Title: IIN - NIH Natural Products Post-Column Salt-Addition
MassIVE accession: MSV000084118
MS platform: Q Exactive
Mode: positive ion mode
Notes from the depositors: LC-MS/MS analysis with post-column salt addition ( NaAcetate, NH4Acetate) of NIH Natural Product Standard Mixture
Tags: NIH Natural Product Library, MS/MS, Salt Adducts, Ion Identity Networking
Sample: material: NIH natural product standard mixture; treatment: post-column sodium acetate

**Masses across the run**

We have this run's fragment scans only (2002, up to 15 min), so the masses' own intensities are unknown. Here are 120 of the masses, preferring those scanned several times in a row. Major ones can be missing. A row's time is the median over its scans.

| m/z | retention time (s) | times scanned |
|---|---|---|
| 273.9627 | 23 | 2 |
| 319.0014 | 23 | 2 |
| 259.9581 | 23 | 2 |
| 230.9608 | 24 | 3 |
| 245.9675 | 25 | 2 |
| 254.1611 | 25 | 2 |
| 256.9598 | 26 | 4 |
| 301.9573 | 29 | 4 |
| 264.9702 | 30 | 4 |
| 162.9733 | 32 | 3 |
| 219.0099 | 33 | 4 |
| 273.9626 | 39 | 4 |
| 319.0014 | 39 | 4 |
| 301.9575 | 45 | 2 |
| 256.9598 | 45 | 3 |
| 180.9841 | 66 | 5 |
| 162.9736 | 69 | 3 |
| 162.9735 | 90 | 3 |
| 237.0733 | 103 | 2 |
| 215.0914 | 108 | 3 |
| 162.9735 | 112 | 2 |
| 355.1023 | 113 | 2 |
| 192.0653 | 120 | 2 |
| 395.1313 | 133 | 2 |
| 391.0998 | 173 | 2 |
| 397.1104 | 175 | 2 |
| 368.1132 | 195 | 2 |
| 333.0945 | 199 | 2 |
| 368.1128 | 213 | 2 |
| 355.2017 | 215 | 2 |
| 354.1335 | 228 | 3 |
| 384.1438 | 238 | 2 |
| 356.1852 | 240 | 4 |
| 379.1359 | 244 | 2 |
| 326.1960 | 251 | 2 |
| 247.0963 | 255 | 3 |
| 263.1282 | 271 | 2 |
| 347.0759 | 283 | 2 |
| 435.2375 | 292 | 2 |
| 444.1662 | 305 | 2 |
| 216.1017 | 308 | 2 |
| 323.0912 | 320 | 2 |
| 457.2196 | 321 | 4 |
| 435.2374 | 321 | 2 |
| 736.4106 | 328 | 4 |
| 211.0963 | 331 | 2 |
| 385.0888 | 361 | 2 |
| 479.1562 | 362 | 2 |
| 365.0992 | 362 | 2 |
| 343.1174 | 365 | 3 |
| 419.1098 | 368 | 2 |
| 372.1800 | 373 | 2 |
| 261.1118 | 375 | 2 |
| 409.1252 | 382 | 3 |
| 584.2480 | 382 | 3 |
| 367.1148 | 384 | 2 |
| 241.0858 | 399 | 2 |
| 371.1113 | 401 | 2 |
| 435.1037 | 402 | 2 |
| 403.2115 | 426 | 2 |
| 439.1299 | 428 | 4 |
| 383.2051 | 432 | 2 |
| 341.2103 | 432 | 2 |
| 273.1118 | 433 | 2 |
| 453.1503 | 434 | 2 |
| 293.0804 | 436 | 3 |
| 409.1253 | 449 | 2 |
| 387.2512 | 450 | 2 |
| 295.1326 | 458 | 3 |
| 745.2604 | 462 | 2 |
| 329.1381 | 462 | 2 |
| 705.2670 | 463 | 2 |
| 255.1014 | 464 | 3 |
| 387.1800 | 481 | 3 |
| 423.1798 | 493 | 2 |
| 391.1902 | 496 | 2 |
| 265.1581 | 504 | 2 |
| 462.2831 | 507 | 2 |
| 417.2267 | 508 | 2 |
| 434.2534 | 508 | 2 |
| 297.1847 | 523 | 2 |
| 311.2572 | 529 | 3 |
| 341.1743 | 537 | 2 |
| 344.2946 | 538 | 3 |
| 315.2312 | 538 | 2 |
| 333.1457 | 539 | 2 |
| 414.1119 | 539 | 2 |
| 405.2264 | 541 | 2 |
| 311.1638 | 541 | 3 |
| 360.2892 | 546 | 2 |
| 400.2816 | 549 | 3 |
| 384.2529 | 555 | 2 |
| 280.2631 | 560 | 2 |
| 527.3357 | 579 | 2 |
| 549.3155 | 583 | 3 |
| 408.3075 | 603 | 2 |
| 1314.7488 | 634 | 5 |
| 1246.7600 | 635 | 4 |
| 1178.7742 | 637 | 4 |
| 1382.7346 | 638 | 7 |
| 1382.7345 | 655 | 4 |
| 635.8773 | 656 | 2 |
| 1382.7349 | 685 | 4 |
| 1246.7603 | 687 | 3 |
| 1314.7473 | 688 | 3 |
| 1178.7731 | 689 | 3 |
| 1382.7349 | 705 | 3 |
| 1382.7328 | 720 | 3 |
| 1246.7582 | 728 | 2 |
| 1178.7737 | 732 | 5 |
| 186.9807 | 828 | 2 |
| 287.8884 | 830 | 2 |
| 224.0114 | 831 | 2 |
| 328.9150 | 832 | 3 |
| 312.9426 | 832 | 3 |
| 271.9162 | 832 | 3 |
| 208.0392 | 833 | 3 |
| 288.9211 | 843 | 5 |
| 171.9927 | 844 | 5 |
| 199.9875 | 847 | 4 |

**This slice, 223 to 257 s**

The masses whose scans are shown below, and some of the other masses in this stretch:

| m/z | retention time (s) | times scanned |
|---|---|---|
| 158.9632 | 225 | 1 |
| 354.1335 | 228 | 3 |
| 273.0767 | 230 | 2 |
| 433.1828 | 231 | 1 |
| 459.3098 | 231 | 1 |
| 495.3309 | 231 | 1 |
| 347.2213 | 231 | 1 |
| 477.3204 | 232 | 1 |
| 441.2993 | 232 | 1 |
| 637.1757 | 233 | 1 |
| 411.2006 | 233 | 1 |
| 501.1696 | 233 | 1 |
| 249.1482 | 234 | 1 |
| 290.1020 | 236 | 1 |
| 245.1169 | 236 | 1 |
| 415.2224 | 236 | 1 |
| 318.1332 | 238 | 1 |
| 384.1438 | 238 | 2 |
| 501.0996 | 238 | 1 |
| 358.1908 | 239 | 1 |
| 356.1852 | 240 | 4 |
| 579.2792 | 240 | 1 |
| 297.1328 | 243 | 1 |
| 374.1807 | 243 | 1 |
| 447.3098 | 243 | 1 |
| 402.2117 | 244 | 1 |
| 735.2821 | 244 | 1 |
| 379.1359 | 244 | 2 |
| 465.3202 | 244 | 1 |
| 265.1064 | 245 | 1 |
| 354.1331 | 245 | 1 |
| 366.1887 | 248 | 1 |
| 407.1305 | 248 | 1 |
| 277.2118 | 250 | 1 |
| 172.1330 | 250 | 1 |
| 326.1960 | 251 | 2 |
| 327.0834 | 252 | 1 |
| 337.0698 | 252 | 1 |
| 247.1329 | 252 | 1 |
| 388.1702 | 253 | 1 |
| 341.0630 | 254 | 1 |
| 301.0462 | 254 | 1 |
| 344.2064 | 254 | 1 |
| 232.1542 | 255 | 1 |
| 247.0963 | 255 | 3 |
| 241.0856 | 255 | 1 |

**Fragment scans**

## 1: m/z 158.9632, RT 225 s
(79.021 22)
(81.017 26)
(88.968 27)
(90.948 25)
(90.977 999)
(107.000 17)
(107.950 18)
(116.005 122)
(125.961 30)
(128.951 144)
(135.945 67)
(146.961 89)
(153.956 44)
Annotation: Reads as salt cluster ion. Estimated probability 0.80.

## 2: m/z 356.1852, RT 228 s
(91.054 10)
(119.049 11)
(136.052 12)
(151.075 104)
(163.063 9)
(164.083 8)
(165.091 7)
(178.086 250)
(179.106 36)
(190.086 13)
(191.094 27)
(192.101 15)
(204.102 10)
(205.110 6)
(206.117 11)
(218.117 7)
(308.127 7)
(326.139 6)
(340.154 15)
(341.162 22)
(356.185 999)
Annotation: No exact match. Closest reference: Isocorypalmine, COc1cc2c(cc1O)C1Cc3ccc(OC)c(OC)c3CN1CC2 ([M+H]+ 342.1700), shifted by +14.0157 (+CH2). Ion C21H26NO4+, neutral C21H25NO4. Treat the relationship as a lead only.
Annotated peaks:
  91.054 C7H7+
  119.049 C8H7O+
  151.075 C9H11O2+
  165.091 C10H13O2+
  178.086 C10H12NO2+
  179.106 C11H15O2+
  190.086 C11H12NO2+
  192.101 C11H14NO2+
  206.117 C12H16NO2+
  326.139 C19H20NO4+ loss of C2H6
  340.154 C20H22NO4+ loss of CH4
  356.185 precursor

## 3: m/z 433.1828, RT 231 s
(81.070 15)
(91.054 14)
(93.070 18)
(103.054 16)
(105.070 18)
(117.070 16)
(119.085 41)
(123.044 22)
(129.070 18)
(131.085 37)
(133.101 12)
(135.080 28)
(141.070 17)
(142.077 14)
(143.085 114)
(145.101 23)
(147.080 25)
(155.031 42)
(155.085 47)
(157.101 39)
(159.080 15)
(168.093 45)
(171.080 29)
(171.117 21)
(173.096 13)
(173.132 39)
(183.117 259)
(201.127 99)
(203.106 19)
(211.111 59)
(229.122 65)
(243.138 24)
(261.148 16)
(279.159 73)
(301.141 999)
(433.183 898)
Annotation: The ion is C21H30NaO8+. Estimated probability 0.99. Likely class: Prenol lipids.
Annotated peaks:
  119.085 C9H11+
  143.085 C11H11+
  155.031 C5H8NaO4+
  155.085 C12H11+
  183.117 C14H15+
  201.127 C14H17O+
  211.111 C15H15O+
  229.122 C15H17O2+
  279.159 C16H23O4+
  301.141 C16H22NaO4+
  433.183 precursor

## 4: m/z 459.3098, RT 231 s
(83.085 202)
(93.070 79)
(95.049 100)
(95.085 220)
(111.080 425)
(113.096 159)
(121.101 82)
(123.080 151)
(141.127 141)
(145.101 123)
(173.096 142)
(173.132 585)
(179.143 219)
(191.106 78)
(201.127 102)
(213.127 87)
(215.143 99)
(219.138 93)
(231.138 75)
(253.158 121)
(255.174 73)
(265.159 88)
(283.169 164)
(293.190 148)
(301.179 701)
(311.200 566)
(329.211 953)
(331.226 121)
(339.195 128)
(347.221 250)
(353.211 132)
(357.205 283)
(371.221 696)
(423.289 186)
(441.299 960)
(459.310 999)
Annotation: The ion is C28H43O5+. Estimated probability 1.00. Likely class: Steroids and steroid derivatives.
Annotated peaks:
  83.085 C6H11+
  93.070 C7H9+
  95.049 C6H7O+
  95.085 C7H11+
  111.080 C7H11O+
  113.096 C7H13O+
  121.101 C9H13+
  123.080 C8H11O+
  141.127 C9H17O+
  145.101 C11H13+
  173.096 C12H13O+
  173.132 C13H17+
  179.143 C12H19O+
  191.106 C12H15O2+
  201.127 C14H17O+
  213.127 C15H17O+
  215.143 C15H19O+
  219.138 C14H19O2+
  231.138 C15H19O2+
  253.158 C18H21O+
  255.174 C18H23O+
  283.169 C19H23O2+
  301.179 C19H25O3+
  311.200 C21H27O2+
  329.211 C21H29O3+
  331.226 C21H31O3+
  347.221 C21H31O4+
  357.205 C22H29O4+
  371.221 C23H31O4+ loss of C5H12O
  423.289 C28H39O3+ loss of 2 H2O
  441.299 C28H41O4+ loss of H2O
  459.310 precursor

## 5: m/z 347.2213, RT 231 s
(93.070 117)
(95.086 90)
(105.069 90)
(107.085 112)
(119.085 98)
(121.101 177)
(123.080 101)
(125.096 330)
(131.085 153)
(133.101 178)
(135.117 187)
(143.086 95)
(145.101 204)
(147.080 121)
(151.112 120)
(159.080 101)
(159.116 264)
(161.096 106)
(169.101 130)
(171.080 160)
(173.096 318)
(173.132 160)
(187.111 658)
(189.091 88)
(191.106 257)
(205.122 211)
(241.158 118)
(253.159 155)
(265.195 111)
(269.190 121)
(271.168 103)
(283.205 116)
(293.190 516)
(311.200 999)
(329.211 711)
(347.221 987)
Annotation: The ion is C21H31O4+. Estimated probability 1.00.
Annotated peaks:
  93.070 C7H9+
  95.086 C7H11+
  105.069 C8H9+
  107.085 C8H11+
  119.085 C9H11+
  121.101 C9H13+
  123.080 C8H11O+
  125.096 C8H13O+
  131.085 C10H11+
  133.101 C10H13+
  135.117 C10H15+
  143.086 C11H11+
  145.101 C11H13+
  147.080 C10H11O+
  151.112 C10H15O+
  159.080 C11H11O+
  159.116 C12H15+
  161.096 C11H13O+
  169.101 C13H13+
  171.080 C12H11O+
  173.096 C12H13O+
  173.132 C13H17+
  187.111 C13H15O+
  189.091 C12H13O2+
  191.106 C12H15O2+
  205.122 C13H17O2+
  241.158 C17H21O+
  253.159 C18H21O+
  265.195 C20H25+
  269.190 C19H25O+ loss of C2H6O3
  271.168 C18H23O2+ loss of C3H8O2
  283.205 C20H27O+ loss of CH2O2 + H2O
  293.190 C21H25O+ loss of 3 H2O
  311.200 C21H27O2+ loss of 2 H2O
  329.211 C21H29O3+ loss of H2O
  347.221 precursor

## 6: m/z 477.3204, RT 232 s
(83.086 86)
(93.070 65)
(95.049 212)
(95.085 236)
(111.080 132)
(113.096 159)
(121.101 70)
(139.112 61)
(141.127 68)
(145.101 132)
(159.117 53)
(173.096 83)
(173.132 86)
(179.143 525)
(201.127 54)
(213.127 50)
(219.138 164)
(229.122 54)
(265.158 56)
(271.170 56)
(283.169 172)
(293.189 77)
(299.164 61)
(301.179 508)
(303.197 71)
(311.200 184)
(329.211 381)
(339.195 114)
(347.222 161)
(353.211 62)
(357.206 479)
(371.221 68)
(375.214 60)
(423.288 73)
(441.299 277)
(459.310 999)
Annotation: Tentatively Makisteron-A, CC(CC(O)C(C)(O)C1CCC2(O)C3=CC(=O)C4CC(O)C(O)CC4(C)C3CCC12C)C(C)(C)O (C28H46O7, [M+H-H2O]+). Estimated probability 0.56. Likely class: Steroids and steroid derivatives.
Annotated peaks:
  83.086 C6H11+
  93.070 C7H9+
  95.049 C6H7O+
  95.085 C7H11+
  111.080 C7H11O+
  113.096 C7H13O+
  121.101 C9H13+
  139.112 C9H15O+
  141.127 C9H17O+
  145.101 C11H13+
  159.117 C12H15+
  173.096 C12H13O+
  173.132 C13H17+
  179.143 C12H19O+
  201.127 C14H17O+
  213.127 C15H17O+
  219.138 C14H19O2+
  229.122 C15H17O2+
  271.170 C18H23O2+
  301.179 C19H25O3+
  329.211 C21H29O3+
  347.222 C21H31O4+
  423.288 C28H39O3+ loss of 3 H2O
  441.299 C28H41O4+ loss of 2 H2O
  459.310 C28H43O5+ loss of H2O
Possible structures (probability):
  Makisteron-A, CC(CC(O)C(C)(O)C1CCC2(O)C3=CC(=O)C4CC(O)C(O)CC4(C)C3CCC12C)C(C)(C)O as [M+H-H2O]+ (56%)
  CC(C)C(C)C1OC1C(C)(O)C1CCC2(O)C3=CC(=O)C4CC(O)C(O)CC4(C)C3CCC12C as [M+H]+ (14%)
  makisterone B, CC(CO)C(C)CC(O)C(C)(O)C1CCC2(O)C3=CC(=O)C4CC(O)C(O)CC4(C)C3CCC12C as [M+H-H2O]+ (6%)
  Panuosterone, CC(C)C(C)(O)CC(O)C(C)(O)C1CCC2(O)C3=CC(=O)C4CC(O)C(O)CC4(C)C3CCC12C as [M+H-H2O]+ (4%)
  not listed (20%)

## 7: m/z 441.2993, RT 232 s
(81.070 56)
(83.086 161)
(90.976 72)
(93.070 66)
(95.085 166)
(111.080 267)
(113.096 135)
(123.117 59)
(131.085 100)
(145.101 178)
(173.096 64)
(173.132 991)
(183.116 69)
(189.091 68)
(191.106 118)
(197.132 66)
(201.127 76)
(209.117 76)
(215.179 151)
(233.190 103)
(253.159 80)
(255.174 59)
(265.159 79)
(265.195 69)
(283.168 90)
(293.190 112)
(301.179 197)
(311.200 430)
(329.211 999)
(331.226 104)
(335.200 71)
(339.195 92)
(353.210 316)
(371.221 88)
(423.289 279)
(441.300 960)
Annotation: The ion is C28H41O4+. Estimated probability 0.97.
Annotated peaks:
  81.070 C6H9+
  83.086 C6H11+
  93.070 C7H9+
  95.085 C7H11+
  111.080 C7H11O+
  113.096 C7H13O+
  123.117 C9H15+
  131.085 C10H11+
  145.101 C11H13+
  173.096 C12H13O+
  173.132 C13H17+
  183.116 C14H15+
  189.091 C12H13O2+
  191.106 C12H15O2+
  197.132 C15H17+
  201.127 C14H17O+
  209.117 C12H17O3+
  215.179 C16H23+
  233.190 C16H25O+
  253.159 C18H21O+
  255.174 C18H23O+
  265.159 C19H21O+
  265.195 C20H25+
  283.168 C19H23O2+
  293.190 C21H25O+
  301.179 C19H25O3+
  311.200 C21H27O2+
  329.211 C21H29O3+
  331.226 C21H31O3+
  339.195 C22H27O3+
  353.210 C23H29O3+ loss of C5H12O
  371.221 C23H31O4+ loss of C5H10
  423.289 C28H39O3+ loss of H2O
  441.300 precursor

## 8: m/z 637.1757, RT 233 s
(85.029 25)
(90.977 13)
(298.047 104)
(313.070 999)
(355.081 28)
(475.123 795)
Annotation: [M+H]+ of Germanasim E (C29H32O16); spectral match. COc1c2c(cc3occ(-c4ccc(OC5OC(COC6OC(CO)C(O)C(O)C6O)C(O)C(O)C5O)cc4)c(=O)c13)OCO2 A positional isomer or stereoisomer could give the same spectrum. Compound class: Phenylpropanoids and polyketides / Isoflavonoids.
Annotated peaks:
  85.029 C4H5O2+
  298.047 C16H10O6+•
  313.070 C17H13O6+
  355.081 C19H15O7+
  475.123 C23H23O11+

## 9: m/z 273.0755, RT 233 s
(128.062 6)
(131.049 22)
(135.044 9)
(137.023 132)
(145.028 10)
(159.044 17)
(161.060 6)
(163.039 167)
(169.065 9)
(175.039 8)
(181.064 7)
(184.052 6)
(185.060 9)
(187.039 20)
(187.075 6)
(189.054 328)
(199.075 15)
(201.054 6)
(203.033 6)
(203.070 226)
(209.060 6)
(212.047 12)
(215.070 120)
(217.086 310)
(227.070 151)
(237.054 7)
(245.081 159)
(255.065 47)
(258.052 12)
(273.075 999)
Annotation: The ion is C15H13O5+. Estimated probability 1.00.
Annotated peaks:
  131.049 C9H7O+
  137.023 C7H5O3+
  159.044 C10H7O2+
  163.039 C9H7O3+
  187.039 C11H7O3+ loss of C4H6O2
  189.054 C11H9O3+ loss of C4H4O2
  199.075 C13H11O2+ loss of C2H2O3
  203.070 C12H11O3+ loss of C3H2O2
  215.070 C13H11O3+ loss of C2H2O2
  217.086 C13H13O3+ loss of C2O2
  227.070 C14H11O3+ loss of CH2O2
  245.081 C14H13O4+ loss of CO
  255.065 C15H11O4+ loss of H2O
  273.075 precursor

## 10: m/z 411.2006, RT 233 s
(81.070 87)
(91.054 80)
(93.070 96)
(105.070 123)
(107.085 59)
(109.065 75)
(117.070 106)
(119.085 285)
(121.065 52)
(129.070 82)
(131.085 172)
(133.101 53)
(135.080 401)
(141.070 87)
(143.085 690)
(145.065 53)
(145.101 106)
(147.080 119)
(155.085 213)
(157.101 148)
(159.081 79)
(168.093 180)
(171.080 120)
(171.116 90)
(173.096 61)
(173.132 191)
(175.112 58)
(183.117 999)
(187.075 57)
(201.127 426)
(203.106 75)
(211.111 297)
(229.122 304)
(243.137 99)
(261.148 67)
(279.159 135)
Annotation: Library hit: C=CC1(C)CC(OC(=O)C(=C)C(O)CO)C(C(=C)C(=O)OC)C(O)C1C(=C)CO; C21H30O8; [M+H]+. Stereochemistry is not determined. Belongs to Lipids and lipid-like molecules / Prenol lipids.
Annotated peaks:
  81.070 C6H9+
  91.054 C7H7+
  93.070 C7H9+
  105.070 C8H9+
  107.085 C8H11+
  109.065 C7H9O+
  117.070 C9H9+
  119.085 C9H11+
  121.065 C8H9O+
  129.070 C10H9+
  131.085 C10H11+
  133.101 C10H13+
  135.080 C9H11O+
  141.070 C11H9+
  143.085 C11H11+
  145.065 C10H9O+
  145.101 C11H13+
  147.080 C10H11O+
  155.085 C12H11+
  157.101 C12H13+
  159.081 C11H11O+
  168.093 C13H12+•
  171.080 C12H11O+
  171.116 C13H15+
  173.096 C12H13O+
  173.132 C13H17+
  175.112 C12H15O+
  183.117 C14H15+
  187.075 C12H11O2+
  201.127 C14H17O+
  203.106 C13H15O2+
  211.111 C15H15O+
  229.122 C15H17O2+

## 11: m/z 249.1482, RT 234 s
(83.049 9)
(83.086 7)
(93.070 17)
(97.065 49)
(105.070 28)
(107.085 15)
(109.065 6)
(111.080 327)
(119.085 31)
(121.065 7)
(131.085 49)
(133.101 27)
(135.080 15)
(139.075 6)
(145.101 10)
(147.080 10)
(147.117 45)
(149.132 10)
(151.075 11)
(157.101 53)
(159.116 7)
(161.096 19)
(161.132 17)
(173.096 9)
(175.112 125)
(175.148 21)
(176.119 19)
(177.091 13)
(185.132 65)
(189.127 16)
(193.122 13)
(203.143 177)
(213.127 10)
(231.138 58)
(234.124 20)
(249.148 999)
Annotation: Level 3: related to the [M+H]+ ion of 8a-methyl-3,5-dimethylidene-dodecahydronaphtho[2,3-b]furan-2-one, C=C1C(=O)OC2CC3(C)CCCC(=C)C3CC12, with +O (+15.9949 Da). Formula C15H20O3, [M+H]+. The formula is firmer than the structure.
Annotated peaks:
  83.049 C5H7O+
  83.086 C6H11+
  93.070 C7H9+
  97.065 C6H9O+
  105.070 C8H9+
  107.085 C8H11+
  109.065 C7H9O+
  111.080 C7H11O+
  119.085 C9H11+
  121.065 C8H9O+
  131.085 C10H11+
  133.101 C10H13+
  135.080 C9H11O+
  145.101 C11H13+
  147.080 C10H11O+
  147.117 C11H15+
  151.075 C9H11O2+ loss of C6H10O
  157.101 C12H13+ loss of C3H8O3
  159.116 C12H15+ loss of C3H6O3
  161.096 C11H13O+ loss of C4H8O2
  161.132 C12H17+ loss of C3H4O3
  173.096 C12H13O+ loss of C3H8O2
  175.112 C12H15O+ loss of C3H6O2
  177.091 C11H13O2+ loss of C4H8O
  203.143 C14H19O+ loss of CH2O2
  213.127 C15H17O+ loss of 2 H2O
  231.138 C15H19O2+ loss of H2O
  249.148 precursor

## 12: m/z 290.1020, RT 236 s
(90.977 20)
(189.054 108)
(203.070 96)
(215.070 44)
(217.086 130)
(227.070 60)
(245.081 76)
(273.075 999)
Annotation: Ion C15H16NO5+, likely [M+NH4]+ of C15H12O5; structure open. Estimated probability 0.95. Likely class: Coumarins and derivatives.
Annotated peaks:
  189.054 C11H9O3+
  203.070 C12H11O3+ loss of C3H5NO2
  215.070 C13H11O3+ loss of C2H5NO2
  217.086 C13H13O3+ loss of C2H3NO2
  227.070 C14H11O3+ loss of CH5NO2
  245.081 C14H13O4+ loss of CH3NO
  273.075 C15H13O5+ loss of NH3
Possible structures for C15H12O5 [M+NH4]+ (probability):
  7-methoxy-8-(3-methyl-5-oxo-2H-furan-4-yl)chromen-2-one, COc1ccc2ccc(=O)oc2c1C1=C(C)COC1=O (39%)
  7-methoxy-8-(4-methyl-5-oxo-2H-furan-3-yl)chromen-2-one, COc1ccc2ccc(=O)oc2c1C1=C(C)C(=O)OC1 (18%)
  7-methoxy-6-(4-methyl-5-oxo-2H-furan-2-yl)chromen-2-one, COc1cc2oc(=O)ccc2cc1C1C=C(C)C(=O)O1 (4%)
  not listed (39%)

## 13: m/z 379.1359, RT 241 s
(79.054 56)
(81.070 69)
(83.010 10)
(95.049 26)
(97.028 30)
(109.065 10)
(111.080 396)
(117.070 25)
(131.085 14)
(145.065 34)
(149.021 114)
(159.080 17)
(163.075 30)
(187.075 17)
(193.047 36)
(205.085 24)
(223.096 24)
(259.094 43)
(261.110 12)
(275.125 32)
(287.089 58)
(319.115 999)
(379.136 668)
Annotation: The ion is C17H24NaO8+. Estimated probability 0.99. Likely class: Carboxylic acids and derivatives.
Annotated peaks:
  79.054 C6H7+
  81.070 C6H9+
  111.080 C7H11O+
  149.021 C6H6NaO3+
  259.094 C13H16NaO4+
  287.089 C14H16NaO5+ loss of C3H8O3
  319.115 C15H20NaO6+ loss of C2H4O2
  379.136 precursor

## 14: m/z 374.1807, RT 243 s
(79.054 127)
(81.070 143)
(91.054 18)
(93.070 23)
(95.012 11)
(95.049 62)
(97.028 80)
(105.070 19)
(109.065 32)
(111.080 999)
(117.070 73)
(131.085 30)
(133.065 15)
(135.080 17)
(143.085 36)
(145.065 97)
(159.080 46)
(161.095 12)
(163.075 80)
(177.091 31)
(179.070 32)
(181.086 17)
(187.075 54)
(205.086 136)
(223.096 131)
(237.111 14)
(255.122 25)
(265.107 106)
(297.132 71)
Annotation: Neutral formula C17H24O8 ([M+NH4]+); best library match [(E)-3-acetyloxy-7-hydroxy-6-methoxy-7-(6-oxo-2,3-dihydropyran-2-yl)hept-4-en-2-yl] acetate, SMILES COC(C=CC(OC(C)=O)C(C)OC(C)=O)C(O)C1CC=CC(=O)O1. Class: Organic acids and derivatives > Carboxylic acids and derivatives.
Annotated peaks:
  79.054 C6H7+
  81.070 C6H9+
  91.054 C7H7+
  93.070 C7H9+
  95.012 C5H3O2+
  95.049 C6H7O+
  97.028 C5H5O2+ from *C1CC=CC(=O)O1
  105.070 C8H9+
  109.065 C7H9O+
  111.080 C7H11O+
  117.070 C9H9+
  131.085 C10H11+
  133.065 C9H9O+
  135.080 C9H11O+
  143.085 C11H11+
  145.065 C10H9O+
  159.080 C11H11O+
  163.075 C10H11O2+
  177.091 C11H13O2+
  179.070 C10H11O3+
  181.086 C10H13O3+
  187.075 C12H11O2+
  205.086 C12H13O3+
  223.096 C12H15O4+
  237.111 C13H17O4+
  255.122 C13H19O5+
  265.107 C14H17O5+
  297.132 C15H21O6+ loss of C2H7NO2

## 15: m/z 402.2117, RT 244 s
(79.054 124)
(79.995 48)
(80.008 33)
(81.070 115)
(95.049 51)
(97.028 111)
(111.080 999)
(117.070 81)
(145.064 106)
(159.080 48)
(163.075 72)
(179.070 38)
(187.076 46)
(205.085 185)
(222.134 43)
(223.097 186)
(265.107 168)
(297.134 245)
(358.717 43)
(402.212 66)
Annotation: Ion C19H32NO8+, likely [M+NH4]+ of C19H28O8; structure open. Estimated probability 0.99. Likely class: Carboxylic acids and derivatives.
Annotated peaks:
  79.054 C6H7+
  81.070 C6H9+
  95.049 C6H7O+
  97.028 C5H5O2+
  111.080 C7H11O+
  117.070 C9H9+
  145.064 C10H9O+
  159.080 C11H11O+
  163.075 C10H11O2+
  187.076 C12H11O2+
  205.085 C12H13O3+
  222.134 C9H20NO5+
  297.134 C15H21O6+
  402.212 precursor
Possible structures for C19H28O8 [M+NH4]+ (probability):
  CCCC(=O)OC(C=CC(OC)C(O)C1CC=CC(=O)O1)C(C)OC(C)=O (in silico) (11%)
  not listed (89%)

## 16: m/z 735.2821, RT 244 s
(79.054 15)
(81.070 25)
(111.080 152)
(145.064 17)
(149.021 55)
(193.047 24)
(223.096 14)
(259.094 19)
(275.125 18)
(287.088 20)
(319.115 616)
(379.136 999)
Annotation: Elutes with scan 14, and the two masses fit one molecule, C17H24O8, as [M+NH4]+ there and [2M+Na]+ here. The ion is then C34H48NaO16+.
Annotated peaks:
  111.080 C7H11O+
  149.021 C6H6NaO3+
  319.115 C15H20NaO6+
  379.136 C17H24NaO8+

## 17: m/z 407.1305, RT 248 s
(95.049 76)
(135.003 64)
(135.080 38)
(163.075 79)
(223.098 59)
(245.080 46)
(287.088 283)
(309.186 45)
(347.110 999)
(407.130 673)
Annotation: Ion C18H24NaO9+, likely [M+Na]+ of C18H24O9; structure open. Estimated probability 0.97. Likely class: Carboxylic acids and derivatives.
Annotated peaks:
  95.049 C6H7O+
  163.075 C10H11O2+
  245.080 C14H13O4+
  287.088 C14H16NaO5+
  347.110 C16H20NaO7+ loss of C2H4O2
  407.130 precursor
Possible structures for C18H24O9 [M+Na]+ (probability):
  CC(=O)OC(C)C(C=CC(O)C(OC(C)=O)C1CC=CC(=O)O1)OC(C)=O (in silico) (8%)
  CC(=O)OC(C)C(C=CC(OC(C)=O)C(O)C1CC=CC(=O)O1)OC(C)=O (in silico) (4%)
  not listed (88%)

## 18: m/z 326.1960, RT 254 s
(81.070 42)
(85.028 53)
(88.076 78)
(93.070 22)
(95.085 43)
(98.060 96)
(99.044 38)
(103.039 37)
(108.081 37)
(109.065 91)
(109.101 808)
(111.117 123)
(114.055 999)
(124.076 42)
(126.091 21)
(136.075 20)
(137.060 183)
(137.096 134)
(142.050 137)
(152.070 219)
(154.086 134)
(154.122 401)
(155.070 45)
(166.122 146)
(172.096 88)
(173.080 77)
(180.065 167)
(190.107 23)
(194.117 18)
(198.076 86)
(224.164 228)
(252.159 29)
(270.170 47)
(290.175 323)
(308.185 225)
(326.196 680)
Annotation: The ion is C17H28NO5+. Estimated probability 1.00.
Annotated peaks:
  81.070 C6H9+
  85.028 C4H5O2+
  88.076 C4H10NO+
  95.085 C7H11+
  98.060 C5H8NO+
  109.065 C7H9O+
  109.101 C8H13+
  111.117 C8H15+
  114.055 C5H8NO2+
  124.076 C7H10NO+
  137.060 C8H9O2+
  137.096 C9H13O+
  142.050 C6H8NO3+
  152.070 C8H10NO2+
  154.086 C8H12NO2+
  154.122 C9H16NO+
  155.070 C8H11O3+
  166.122 C10H16NO+
  172.096 C8H14NO3+
  173.080 C8H13O4+
  180.065 C9H10NO3+
  198.076 C9H12NO4+
  224.164 C13H22NO2+
  270.170 C14H24NO4+ loss of C3H4O
  290.175 C17H24NO3+ loss of 2 H2O
  308.185 C17H26NO4+ loss of H2O
  326.196 precursor

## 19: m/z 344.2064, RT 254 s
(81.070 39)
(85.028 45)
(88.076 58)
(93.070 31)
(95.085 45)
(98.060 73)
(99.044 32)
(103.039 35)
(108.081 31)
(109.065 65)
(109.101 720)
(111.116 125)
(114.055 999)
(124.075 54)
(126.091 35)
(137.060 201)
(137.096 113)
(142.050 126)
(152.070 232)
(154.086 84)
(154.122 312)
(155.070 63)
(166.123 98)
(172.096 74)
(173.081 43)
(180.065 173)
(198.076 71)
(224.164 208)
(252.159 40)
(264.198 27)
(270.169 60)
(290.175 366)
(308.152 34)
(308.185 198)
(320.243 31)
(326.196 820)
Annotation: Tentative: 3-hydroxy-6-[[(E)-3-hydroxy-2,4-dimethylhept-4-enoyl]amino]-2,4-dimethyl-5-oxohexanoic acid (C17H29NO6, [M+H]+), CCC=C(C)C(O)C(C)C(=O)NCC(=O)C(C)C(O)C(C)C(=O)O, or a close isomer. Compound class: Organic acids and derivatives > Hydroxy acids and derivatives.
Annotated peaks:
  81.070 C6H9+
  85.028 C4H5O2+
  88.076 C4H10NO+
  95.085 C7H11+
  98.060 C5H8NO+
  103.039 C4H7O3+
  108.081 C7H10N+
  109.065 C7H9O+
  109.101 C8H13+
  111.116 C8H15+
  114.055 C5H8NO2+
  124.075 C7H10NO+
  126.091 C7H12NO+
  137.060 C8H9O2+
  137.096 C9H13O+
  142.050 C6H8NO3+
  152.070 C8H10NO2+
  154.086 C8H12NO2+
  154.122 C9H16NO+
  155.070 C8H11O3+
  166.123 C10H16NO+
  172.096 C8H14NO3+
  173.081 C8H13O4+
  180.065 C9H10NO3+
  198.076 C9H12NO4+
  224.164 C13H22NO2+
  270.169 C14H24NO4+ loss of C3H6O2
  290.175 C17H24NO3+ loss of 3 H2O
  308.185 C17H26NO4+ loss of 2 H2O
  326.196 C17H28NO5+ loss of H2O

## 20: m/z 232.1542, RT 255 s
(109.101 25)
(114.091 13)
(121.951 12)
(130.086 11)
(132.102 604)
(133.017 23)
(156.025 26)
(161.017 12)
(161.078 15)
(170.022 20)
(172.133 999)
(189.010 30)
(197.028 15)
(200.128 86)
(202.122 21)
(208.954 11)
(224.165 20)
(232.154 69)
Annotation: The ion is C11H22NO4+. Estimated probability 1.00. Likely class: Carboxylic acids and derivatives.
Annotated peaks:
  132.102 C6H14NO2+
  172.133 C9H18NO2+ loss of C2H4O2
  200.128 C10H18NO3+ loss of CH4O
  232.154 precursor

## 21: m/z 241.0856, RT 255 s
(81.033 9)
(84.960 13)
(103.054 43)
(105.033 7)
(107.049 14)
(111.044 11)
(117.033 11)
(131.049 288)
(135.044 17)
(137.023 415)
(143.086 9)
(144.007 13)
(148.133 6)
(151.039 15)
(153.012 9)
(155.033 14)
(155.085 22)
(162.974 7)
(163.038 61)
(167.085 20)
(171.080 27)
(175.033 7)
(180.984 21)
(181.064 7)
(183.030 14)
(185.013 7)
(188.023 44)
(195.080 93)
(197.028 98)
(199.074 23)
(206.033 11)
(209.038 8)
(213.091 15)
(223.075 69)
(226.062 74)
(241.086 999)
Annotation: [M+H]+ of C15H12O3; a weak lead is 7-Hydroxyflavanone, O=C1CC(c2ccccc2)Oc2cc(O)ccc21 or something close to it. Estimated probability 0.69. Likely class: Flavonoids.
Annotated peaks:
  103.054 C8H7+
  131.049 C9H7O+
  135.044 C8H7O2+
  137.023 C7H5O3+
  155.085 C12H11+ loss of C3H2O3
  163.038 C9H7O3+ loss of C6H6
  167.085 C13H11+ loss of C2H2O3
  171.080 C12H11O+ loss of C3H2O2
  195.080 C14H11O+ loss of CH2O2
  199.074 C13H11O2+ loss of C2H2O
  223.075 C15H11O2+ loss of H2O
  226.062 C14H10O3+•
  241.086 precursor
Possible structures for C15H12O3 [M+H]+ (probability):
  7-Hydroxyflavanone, O=C1CC(c2ccccc2)Oc2cc(O)ccc21 (28%)
  6-Hydroxyflavanone, O=C1CC(c2ccccc2)Oc2ccc(O)cc21 (12%)
  2',4'-Dihydroxychalcone, O=C(C=Cc1ccccc1)c1ccc(O)cc1O (8%)
  not listed (52%)

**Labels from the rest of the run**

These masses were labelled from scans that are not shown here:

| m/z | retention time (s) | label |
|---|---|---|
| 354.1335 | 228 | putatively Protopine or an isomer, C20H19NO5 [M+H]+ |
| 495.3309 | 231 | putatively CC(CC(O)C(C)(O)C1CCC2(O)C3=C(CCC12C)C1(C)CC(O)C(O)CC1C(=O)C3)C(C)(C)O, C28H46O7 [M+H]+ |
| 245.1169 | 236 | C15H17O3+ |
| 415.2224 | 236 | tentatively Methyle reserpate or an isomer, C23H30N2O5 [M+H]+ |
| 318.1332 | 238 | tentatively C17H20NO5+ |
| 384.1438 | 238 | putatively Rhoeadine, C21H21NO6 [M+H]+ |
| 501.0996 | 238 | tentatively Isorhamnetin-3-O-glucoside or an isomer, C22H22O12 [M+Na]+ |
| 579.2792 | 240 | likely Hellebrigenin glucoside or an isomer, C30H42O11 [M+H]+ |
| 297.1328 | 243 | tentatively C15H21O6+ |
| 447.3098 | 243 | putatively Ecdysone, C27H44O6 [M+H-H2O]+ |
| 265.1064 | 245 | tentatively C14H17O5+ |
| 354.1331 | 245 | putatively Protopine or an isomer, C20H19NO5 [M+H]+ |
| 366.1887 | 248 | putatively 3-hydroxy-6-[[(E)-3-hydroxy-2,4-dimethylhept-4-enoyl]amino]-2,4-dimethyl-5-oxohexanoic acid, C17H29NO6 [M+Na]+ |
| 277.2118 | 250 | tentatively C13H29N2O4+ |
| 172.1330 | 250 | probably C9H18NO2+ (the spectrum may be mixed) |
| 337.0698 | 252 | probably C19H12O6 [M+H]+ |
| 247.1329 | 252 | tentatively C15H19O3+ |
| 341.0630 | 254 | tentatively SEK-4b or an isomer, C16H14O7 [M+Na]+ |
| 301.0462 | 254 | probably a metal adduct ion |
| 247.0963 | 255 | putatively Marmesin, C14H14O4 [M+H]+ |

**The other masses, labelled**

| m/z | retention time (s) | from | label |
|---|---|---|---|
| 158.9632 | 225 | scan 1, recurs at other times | probably a salt cluster ion (perhaps background, or a peak's tail) |
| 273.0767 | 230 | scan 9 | C15H13O5+ |
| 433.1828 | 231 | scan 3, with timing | probably [M+Na]+ of the molecule that gives 411.2006 (C21H30O8) |
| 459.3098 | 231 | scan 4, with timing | probably [M+H-2H2O]+ of the molecule that gives 495.3309 (C28H46O7) |
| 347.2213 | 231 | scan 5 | C21H31O4+ |
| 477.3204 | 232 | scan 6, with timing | tentatively Makisteron-A, C28H46O7 [M+H-H2O]+, though it may just be [M+H-H2O]+ of the molecule that gives 495.3309 (C28H46O7) |
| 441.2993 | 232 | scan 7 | C28H41O4+ |
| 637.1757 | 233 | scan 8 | putatively Germanasim E or an isomer, C29H32O16 [M+H]+ |
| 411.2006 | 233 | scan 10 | putatively C=CC1(C)CC(OC(=O)C(=C)C(O)CO)C(C(=C)C(=O)OC)C(O)C1C(=C)CO, C21H30O8 [M+H]+ |
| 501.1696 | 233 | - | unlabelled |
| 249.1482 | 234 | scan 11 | probably C15H20O3 [M+H]+ |
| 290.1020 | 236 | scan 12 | probably C15H12O5 [M+NH4]+ |
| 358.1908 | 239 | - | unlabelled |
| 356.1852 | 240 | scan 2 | probably C21H25NO4 [M+H]+ |
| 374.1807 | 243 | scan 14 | putatively [(E)-3-acetyloxy-7-hydroxy-6-methoxy-7-(6-oxo-2,3-dihydropyran-2-yl)hept-4-en-2-yl] acetate, C17H24O8 [M+NH4]+ |
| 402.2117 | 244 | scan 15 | probably C19H28O8 [M+NH4]+ |
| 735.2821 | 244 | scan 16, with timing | probably [2M+Na]+ of the molecule that gives 374.1807 (C17H24O8) |
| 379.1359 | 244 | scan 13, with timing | probably [M+Na]+ of the molecule that gives 374.1807 (C17H24O8) |
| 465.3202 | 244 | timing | probably [M+H]+ of the molecule that gives 447.3098 (putatively Ecdysone) |
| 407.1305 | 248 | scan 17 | probably C18H24O9 [M+Na]+ |
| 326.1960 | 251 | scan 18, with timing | probably [M+H-H2O]+ of the molecule that gives 344.2064 (C17H29NO6) |
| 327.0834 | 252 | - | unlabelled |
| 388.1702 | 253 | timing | probably [M+2Na-H]+ of the molecule that gives 344.2064 (C17H29NO6) |
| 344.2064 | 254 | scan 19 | tentatively 3-hydroxy-6-[[(E)-3-hydroxy-2,4-dimethylhept-4-enoyl]amino]-2,4-dimethyl-5-oxohexanoic acid or an isomer, C17H29NO6 [M+H]+ |
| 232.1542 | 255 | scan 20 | C11H22NO4+ |
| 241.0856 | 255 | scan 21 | tentatively 7-Hydroxyflavanone or an isomer, C15H12O3 [M+H]+ |

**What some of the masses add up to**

- At 231 s, 2 masses probably come from one molecule, putatively CC(CC(O)C(C)(O)C1CCC2(O)C3=C(CCC12C)C1(C)CC(O)C(O)CC1C(=O)C3)C(C)(C)O (C28H46O7): 495.3309 [M+H]+ and 459.3098 [M+H-2H2O]+.
- At 233 s, 2 masses probably come from one molecule, putatively C=CC1(C)CC(OC(=O)C(=C)C(O)CO)C(C(=C)C(=O)OC)C(O)C1C(=C)CO (C21H30O8): 411.2006 [M+H]+ and 433.1828 [M+Na]+.
- At 243 s, 3 masses probably come from one molecule, putatively [(E)-3-acetyloxy-7-hydroxy-6-methoxy-7-(6-oxo-2,3-dihydropyran-2-yl)hept-4-en-2-yl] acetate (C17H24O8): 374.1807 [M+NH4]+, 379.1359 [M+Na]+ and 735.2821 [2M+Na]+.
- At 243 s, 2 masses probably come from one molecule, putatively Ecdysone (C27H44O6): 447.3098 [M+H-H2O]+ and 465.3202 [M+H]+.
- At 254 s, 3 masses probably come from one molecule, tentatively 3-hydroxy-6-[[(E)-3-hydroxy-2,4-dimethylhept-4-enoyl]amino]-2,4-dimethyl-5-oxohexanoic acid or an isomer (C17H29NO6): 344.2064 [M+H]+, 326.1960 [M+H-H2O]+ and 388.1702 [M+2Na-H]+.